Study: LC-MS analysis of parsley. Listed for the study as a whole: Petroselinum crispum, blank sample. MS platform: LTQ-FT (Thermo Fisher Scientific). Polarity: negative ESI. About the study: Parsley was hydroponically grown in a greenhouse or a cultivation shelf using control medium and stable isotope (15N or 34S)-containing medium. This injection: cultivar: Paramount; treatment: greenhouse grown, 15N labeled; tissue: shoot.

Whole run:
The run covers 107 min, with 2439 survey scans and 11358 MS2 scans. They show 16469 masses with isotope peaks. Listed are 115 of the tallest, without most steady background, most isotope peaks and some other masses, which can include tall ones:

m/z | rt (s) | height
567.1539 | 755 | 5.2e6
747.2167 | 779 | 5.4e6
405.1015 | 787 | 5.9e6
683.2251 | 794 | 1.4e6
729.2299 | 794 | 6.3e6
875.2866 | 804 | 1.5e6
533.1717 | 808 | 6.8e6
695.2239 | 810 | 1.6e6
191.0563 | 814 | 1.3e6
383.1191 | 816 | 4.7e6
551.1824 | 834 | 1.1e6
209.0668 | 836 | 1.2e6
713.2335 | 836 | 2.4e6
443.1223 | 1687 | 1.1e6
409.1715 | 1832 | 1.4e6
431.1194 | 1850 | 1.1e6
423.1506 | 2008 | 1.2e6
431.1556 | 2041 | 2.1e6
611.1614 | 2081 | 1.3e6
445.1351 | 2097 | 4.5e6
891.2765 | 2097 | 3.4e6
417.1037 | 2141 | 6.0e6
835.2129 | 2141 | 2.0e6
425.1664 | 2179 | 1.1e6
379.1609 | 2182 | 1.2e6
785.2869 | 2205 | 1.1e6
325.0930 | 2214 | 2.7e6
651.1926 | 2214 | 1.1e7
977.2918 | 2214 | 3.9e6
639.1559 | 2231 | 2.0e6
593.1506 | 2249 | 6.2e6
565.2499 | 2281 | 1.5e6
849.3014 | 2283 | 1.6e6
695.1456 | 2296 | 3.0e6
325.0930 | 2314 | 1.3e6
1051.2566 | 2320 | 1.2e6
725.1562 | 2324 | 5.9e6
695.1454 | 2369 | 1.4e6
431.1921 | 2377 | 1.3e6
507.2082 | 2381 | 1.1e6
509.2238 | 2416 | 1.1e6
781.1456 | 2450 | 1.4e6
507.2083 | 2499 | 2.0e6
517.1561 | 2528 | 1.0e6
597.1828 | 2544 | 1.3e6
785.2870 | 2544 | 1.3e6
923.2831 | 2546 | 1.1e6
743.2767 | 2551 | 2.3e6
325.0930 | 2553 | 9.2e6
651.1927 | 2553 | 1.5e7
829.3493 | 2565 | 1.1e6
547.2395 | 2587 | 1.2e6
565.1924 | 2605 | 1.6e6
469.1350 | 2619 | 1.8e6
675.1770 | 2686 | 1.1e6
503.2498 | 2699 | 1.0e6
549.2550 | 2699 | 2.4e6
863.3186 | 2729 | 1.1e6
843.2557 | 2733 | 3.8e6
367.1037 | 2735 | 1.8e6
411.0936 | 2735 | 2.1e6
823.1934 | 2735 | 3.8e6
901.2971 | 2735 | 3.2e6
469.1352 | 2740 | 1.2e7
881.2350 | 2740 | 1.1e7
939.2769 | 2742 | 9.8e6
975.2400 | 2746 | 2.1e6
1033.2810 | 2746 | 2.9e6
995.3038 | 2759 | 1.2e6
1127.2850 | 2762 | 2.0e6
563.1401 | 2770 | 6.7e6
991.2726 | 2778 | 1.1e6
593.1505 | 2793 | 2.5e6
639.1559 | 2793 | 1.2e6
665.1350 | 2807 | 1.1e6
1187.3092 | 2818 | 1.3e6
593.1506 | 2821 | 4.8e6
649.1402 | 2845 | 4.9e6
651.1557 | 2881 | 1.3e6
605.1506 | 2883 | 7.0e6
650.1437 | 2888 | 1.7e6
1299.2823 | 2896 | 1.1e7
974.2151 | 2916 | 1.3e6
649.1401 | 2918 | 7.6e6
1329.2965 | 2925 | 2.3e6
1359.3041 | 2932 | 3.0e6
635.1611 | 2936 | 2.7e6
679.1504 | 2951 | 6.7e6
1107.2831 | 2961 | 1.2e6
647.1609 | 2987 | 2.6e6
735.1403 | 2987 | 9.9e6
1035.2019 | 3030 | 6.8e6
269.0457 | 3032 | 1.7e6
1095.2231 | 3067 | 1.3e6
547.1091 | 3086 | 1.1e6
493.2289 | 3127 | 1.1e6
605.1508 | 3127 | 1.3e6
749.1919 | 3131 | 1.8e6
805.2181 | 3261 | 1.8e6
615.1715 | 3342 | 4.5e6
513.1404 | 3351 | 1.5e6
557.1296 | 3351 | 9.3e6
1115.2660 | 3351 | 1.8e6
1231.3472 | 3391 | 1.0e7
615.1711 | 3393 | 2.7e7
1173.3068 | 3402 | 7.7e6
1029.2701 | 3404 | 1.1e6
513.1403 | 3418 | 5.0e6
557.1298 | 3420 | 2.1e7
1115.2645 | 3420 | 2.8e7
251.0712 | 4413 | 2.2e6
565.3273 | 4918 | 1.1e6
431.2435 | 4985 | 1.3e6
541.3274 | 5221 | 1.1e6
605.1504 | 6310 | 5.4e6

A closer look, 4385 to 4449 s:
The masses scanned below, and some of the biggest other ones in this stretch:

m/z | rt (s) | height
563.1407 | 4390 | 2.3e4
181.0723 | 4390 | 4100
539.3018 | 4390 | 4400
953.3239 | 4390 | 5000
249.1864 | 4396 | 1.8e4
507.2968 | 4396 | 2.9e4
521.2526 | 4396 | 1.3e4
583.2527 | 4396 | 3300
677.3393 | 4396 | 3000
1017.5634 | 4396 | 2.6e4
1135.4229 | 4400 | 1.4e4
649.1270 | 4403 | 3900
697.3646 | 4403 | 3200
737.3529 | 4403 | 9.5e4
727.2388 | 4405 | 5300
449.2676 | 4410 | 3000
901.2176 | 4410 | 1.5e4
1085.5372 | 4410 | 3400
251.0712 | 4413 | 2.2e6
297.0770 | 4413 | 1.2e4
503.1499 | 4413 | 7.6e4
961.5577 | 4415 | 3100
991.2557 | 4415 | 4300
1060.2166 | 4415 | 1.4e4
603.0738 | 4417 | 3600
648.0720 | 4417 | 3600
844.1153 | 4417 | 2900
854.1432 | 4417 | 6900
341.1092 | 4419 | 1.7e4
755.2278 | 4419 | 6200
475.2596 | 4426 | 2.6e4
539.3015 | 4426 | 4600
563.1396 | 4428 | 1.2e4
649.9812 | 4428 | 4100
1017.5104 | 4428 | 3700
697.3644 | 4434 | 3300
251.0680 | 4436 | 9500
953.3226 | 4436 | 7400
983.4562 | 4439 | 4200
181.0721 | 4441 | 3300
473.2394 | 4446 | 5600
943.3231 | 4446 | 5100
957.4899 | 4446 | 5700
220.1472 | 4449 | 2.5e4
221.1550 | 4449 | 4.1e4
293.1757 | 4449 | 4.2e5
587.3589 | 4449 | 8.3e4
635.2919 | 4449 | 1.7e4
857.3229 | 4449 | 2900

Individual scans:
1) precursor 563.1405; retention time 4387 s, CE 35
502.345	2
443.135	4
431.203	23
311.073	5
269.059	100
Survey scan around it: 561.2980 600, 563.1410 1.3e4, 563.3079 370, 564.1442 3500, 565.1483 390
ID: Tentative composition C26H27O14-. This scan alone may not settle the call.

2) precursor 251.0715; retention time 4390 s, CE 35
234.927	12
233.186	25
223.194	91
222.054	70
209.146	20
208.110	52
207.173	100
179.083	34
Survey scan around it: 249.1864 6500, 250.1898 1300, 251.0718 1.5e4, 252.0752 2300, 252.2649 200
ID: Tentative composition C16H11O3-. This scan alone may not settle the call.

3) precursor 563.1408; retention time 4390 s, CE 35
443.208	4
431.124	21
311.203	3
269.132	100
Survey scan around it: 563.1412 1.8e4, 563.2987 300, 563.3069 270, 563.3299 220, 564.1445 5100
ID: Tentative composition C26H27O14-. This scan alone may not settle the call.

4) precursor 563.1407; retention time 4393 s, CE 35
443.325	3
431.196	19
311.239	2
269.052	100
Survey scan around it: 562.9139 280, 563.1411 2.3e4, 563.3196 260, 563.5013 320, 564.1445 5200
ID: Likely formula C26H28O14 ([M-H]-, ion C26H27O14-).
Assigned peaks: 269.052 = C8H13O10-
Ranked candidates for C26H28O14 [M-H]-: Apiin, O=c1cc(-c2ccc(O)cc2)oc2cc(OC3OC(CO)C(O)C(O)C3OC3OCC(O)(CO)C3O)cc(O)c12, p=26% | O=c1cc(-c2ccc(O)cc2)oc2cc(OC3OC(CO)C(OC4OCC(O)(CO)C4O)C(O)C3O)cc(O)c12, p=6% | O=c1cc(-c2ccc(OC3OC(CO)C(OC4OC(CO)C(O)C4O)C(O)C3O)cc2)oc2cc(O)cc(O)c12, p=5% | O=c1cc(-c2ccc(O)cc2)oc2cc(OC3OC(CO)C(O)C(O)C3OC3OCC(O)C(O)C3O)cc(O)c12, p=4% | lucidin 3-O-beta-primveroside, O=C1c2ccccc2C(=O)c2c1cc(OC1OC(COC3OCC(O)C(O)C3O)C(O)C(O)C1O)c(CO)c2O, p=3% | none of these, p=56%

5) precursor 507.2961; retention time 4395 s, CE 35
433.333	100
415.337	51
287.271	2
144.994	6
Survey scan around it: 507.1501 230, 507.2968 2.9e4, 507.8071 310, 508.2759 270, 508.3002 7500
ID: Tentative composition C28H43O8-. This scan alone may not settle the call. Much of the strong signal is not assigned to this ion.

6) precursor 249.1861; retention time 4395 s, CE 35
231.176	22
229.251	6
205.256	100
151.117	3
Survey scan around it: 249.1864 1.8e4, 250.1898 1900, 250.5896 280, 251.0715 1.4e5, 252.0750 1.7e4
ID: Tentative composition C16H25O2-. This scan alone may not settle the call. Much of the strong signal is not assigned to this ion.

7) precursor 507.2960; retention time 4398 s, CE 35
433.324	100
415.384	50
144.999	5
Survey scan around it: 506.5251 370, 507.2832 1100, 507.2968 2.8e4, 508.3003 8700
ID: Tentative composition C28H43O8-. This scan alone may not settle the call. Much of the strong signal is not assigned to this ion.

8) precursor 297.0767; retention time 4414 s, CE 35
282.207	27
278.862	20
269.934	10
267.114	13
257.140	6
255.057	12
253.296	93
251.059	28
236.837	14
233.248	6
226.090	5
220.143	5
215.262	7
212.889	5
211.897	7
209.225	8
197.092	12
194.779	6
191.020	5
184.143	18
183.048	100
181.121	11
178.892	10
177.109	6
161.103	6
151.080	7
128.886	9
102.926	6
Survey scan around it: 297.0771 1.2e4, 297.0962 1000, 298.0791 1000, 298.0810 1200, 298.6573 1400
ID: This mass peaks at the same time as that of scan 2, and together they fit one molecule, C16H12O3, as [M-H]- there and [M+HCOO]- here. That would make the ion C17H13O5-.

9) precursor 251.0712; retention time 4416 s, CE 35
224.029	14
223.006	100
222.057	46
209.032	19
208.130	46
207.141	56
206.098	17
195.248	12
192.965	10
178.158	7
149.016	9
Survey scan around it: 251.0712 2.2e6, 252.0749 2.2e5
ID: Tentative composition C16H11O3-. This scan alone may not settle the call.

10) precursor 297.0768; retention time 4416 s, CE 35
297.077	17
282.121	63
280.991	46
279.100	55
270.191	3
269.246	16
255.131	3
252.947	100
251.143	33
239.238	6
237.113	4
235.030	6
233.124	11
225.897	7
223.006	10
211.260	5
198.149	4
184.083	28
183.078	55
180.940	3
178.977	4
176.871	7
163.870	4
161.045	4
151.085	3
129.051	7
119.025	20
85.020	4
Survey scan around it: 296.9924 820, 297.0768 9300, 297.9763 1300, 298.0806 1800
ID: This mass peaks at the same time as that of scan 2, and together they fit one molecule, C16H12O3, as [M-H]- there and [M+HCOO]- here. The ion is then C17H13O5-.

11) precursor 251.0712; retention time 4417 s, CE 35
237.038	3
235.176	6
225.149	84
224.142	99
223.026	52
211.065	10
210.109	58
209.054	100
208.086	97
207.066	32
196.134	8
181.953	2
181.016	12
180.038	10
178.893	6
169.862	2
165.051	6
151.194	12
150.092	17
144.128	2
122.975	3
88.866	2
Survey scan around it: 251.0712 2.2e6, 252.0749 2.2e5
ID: Tentative composition C16H11O3-. This scan alone may not settle the call. Much of the strong signal is not assigned to this ion.

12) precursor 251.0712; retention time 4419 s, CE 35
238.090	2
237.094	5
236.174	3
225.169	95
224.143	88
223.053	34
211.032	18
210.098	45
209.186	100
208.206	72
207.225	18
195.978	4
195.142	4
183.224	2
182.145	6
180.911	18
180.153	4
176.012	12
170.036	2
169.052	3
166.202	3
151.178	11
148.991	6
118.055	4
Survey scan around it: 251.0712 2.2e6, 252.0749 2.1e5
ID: Tentative composition C16H11O3-. This scan alone may not settle the call. Much of the strong signal is not assigned to this ion.

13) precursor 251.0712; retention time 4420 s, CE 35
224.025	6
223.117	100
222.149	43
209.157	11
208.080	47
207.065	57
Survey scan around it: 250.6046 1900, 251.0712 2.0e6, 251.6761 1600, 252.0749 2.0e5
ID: Tentative composition C16H11O3-. This scan alone may not settle the call.

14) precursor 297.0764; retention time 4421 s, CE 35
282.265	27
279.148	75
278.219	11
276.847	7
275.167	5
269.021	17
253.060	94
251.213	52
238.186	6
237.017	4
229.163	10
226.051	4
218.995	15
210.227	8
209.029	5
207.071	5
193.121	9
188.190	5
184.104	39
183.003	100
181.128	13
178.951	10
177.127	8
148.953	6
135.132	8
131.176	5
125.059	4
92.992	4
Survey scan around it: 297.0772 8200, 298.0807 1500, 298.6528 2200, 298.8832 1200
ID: This mass peaks at the same time as that of scan 2, and together they fit one molecule, C16H12O3, as [M-H]- there and [M+HCOO]- here. So this ion is probably C17H13O5-.

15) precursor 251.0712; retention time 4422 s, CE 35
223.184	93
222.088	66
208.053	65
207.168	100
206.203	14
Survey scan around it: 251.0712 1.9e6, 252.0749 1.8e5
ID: Tentative composition C16H11O3-.

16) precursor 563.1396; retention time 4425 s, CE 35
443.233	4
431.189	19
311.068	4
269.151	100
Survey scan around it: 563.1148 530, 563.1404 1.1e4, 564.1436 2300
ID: Tentative composition C26H27O14-. This scan alone may not settle the call. Much of the strong signal is not assigned to this ion.

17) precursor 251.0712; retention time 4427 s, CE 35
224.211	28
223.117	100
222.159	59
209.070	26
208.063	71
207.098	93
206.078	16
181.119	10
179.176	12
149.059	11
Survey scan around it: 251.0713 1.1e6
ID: Tentative composition C16H11O3-. This scan alone may not settle the call.

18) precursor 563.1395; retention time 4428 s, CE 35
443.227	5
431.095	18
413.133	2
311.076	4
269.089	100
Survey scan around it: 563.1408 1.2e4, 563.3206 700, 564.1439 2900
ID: Tentative composition C26H27O14-. This scan alone may not settle the call.

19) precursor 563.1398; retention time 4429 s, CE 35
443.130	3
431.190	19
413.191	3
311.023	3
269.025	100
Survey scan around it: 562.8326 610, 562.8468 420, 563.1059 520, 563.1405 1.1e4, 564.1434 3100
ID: Tentative composition C26H27O14-.

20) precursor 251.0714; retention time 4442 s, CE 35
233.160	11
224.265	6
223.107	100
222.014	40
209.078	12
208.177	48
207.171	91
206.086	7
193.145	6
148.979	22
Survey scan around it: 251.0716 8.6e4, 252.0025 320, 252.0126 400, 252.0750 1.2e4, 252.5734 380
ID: Tentative composition C16H11O3-. This scan alone may not settle the call.

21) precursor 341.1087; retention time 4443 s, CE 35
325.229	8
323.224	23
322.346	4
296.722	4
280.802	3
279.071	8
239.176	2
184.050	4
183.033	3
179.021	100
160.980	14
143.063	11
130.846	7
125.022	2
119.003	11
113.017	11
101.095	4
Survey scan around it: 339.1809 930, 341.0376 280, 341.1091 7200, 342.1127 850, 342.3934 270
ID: Tentative composition C12H21O11-.
Assigned peaks: 179.021 = C5H7O7- (loss of C7H14O4) | 279.071 = C10H15O9- (loss of C2H6O2)

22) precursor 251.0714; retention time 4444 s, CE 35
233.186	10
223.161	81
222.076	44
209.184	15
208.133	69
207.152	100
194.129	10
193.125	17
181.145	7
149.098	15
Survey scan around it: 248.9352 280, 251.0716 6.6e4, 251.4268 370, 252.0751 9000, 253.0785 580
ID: Tentative composition C16H11O3-. This scan alone may not settle the call.

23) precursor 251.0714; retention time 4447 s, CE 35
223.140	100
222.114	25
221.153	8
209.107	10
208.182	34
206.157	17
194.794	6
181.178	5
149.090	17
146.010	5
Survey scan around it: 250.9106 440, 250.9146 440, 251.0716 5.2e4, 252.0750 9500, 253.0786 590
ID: Tentative composition C16H11O3-. This scan alone may not settle the call.

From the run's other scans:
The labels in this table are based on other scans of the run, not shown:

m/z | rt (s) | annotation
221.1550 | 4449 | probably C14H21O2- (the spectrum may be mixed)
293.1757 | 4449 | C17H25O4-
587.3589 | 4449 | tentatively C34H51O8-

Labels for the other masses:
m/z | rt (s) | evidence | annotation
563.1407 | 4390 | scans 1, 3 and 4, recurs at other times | probably C26H28O14 [M-H]- (perhaps background, or a peak's tail)
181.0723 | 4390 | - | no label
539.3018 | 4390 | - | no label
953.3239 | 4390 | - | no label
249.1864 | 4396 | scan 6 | tentatively C16H25O2- (the spectrum may be mixed)
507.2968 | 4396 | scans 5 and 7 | tentatively C28H43O8- (the spectrum may be mixed)
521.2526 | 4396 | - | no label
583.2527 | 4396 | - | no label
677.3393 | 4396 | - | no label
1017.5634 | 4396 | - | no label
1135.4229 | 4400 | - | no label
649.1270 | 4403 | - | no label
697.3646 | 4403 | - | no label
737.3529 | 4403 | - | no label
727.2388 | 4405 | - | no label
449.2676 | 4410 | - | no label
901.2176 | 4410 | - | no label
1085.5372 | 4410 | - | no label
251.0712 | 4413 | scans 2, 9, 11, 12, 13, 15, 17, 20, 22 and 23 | tentatively C16H11O3-, which with 297.0770 and 503.1499 fits [M-H]- of C16H12O3
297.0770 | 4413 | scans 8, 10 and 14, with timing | probably [M+HCOO]- of the molecule that gives 251.0712 (tentatively C16H12O3)
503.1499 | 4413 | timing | probably [2M-H]- of the molecule that gives 251.0712 (tentatively C16H12O3)
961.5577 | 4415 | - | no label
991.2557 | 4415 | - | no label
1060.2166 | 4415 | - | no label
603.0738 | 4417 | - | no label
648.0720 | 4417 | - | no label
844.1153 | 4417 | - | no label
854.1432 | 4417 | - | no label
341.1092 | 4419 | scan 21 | tentatively C12H21O11-
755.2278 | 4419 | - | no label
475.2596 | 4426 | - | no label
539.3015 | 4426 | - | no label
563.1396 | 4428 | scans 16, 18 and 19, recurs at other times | tentatively C26H27O14- (the spectrum may be mixed) (perhaps background, or a peak's tail)
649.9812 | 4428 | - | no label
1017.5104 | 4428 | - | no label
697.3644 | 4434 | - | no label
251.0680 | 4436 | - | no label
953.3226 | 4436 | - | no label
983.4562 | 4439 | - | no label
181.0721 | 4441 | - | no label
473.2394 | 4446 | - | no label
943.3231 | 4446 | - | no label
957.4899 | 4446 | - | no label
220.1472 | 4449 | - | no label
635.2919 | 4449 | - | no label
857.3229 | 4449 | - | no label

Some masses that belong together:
- At 4413 s, 3 masses probably come from one molecule, C16H12O3: 251.0712 [M-H]-, 297.0770 [M+HCOO]- and 503.1499 [2M-H]-.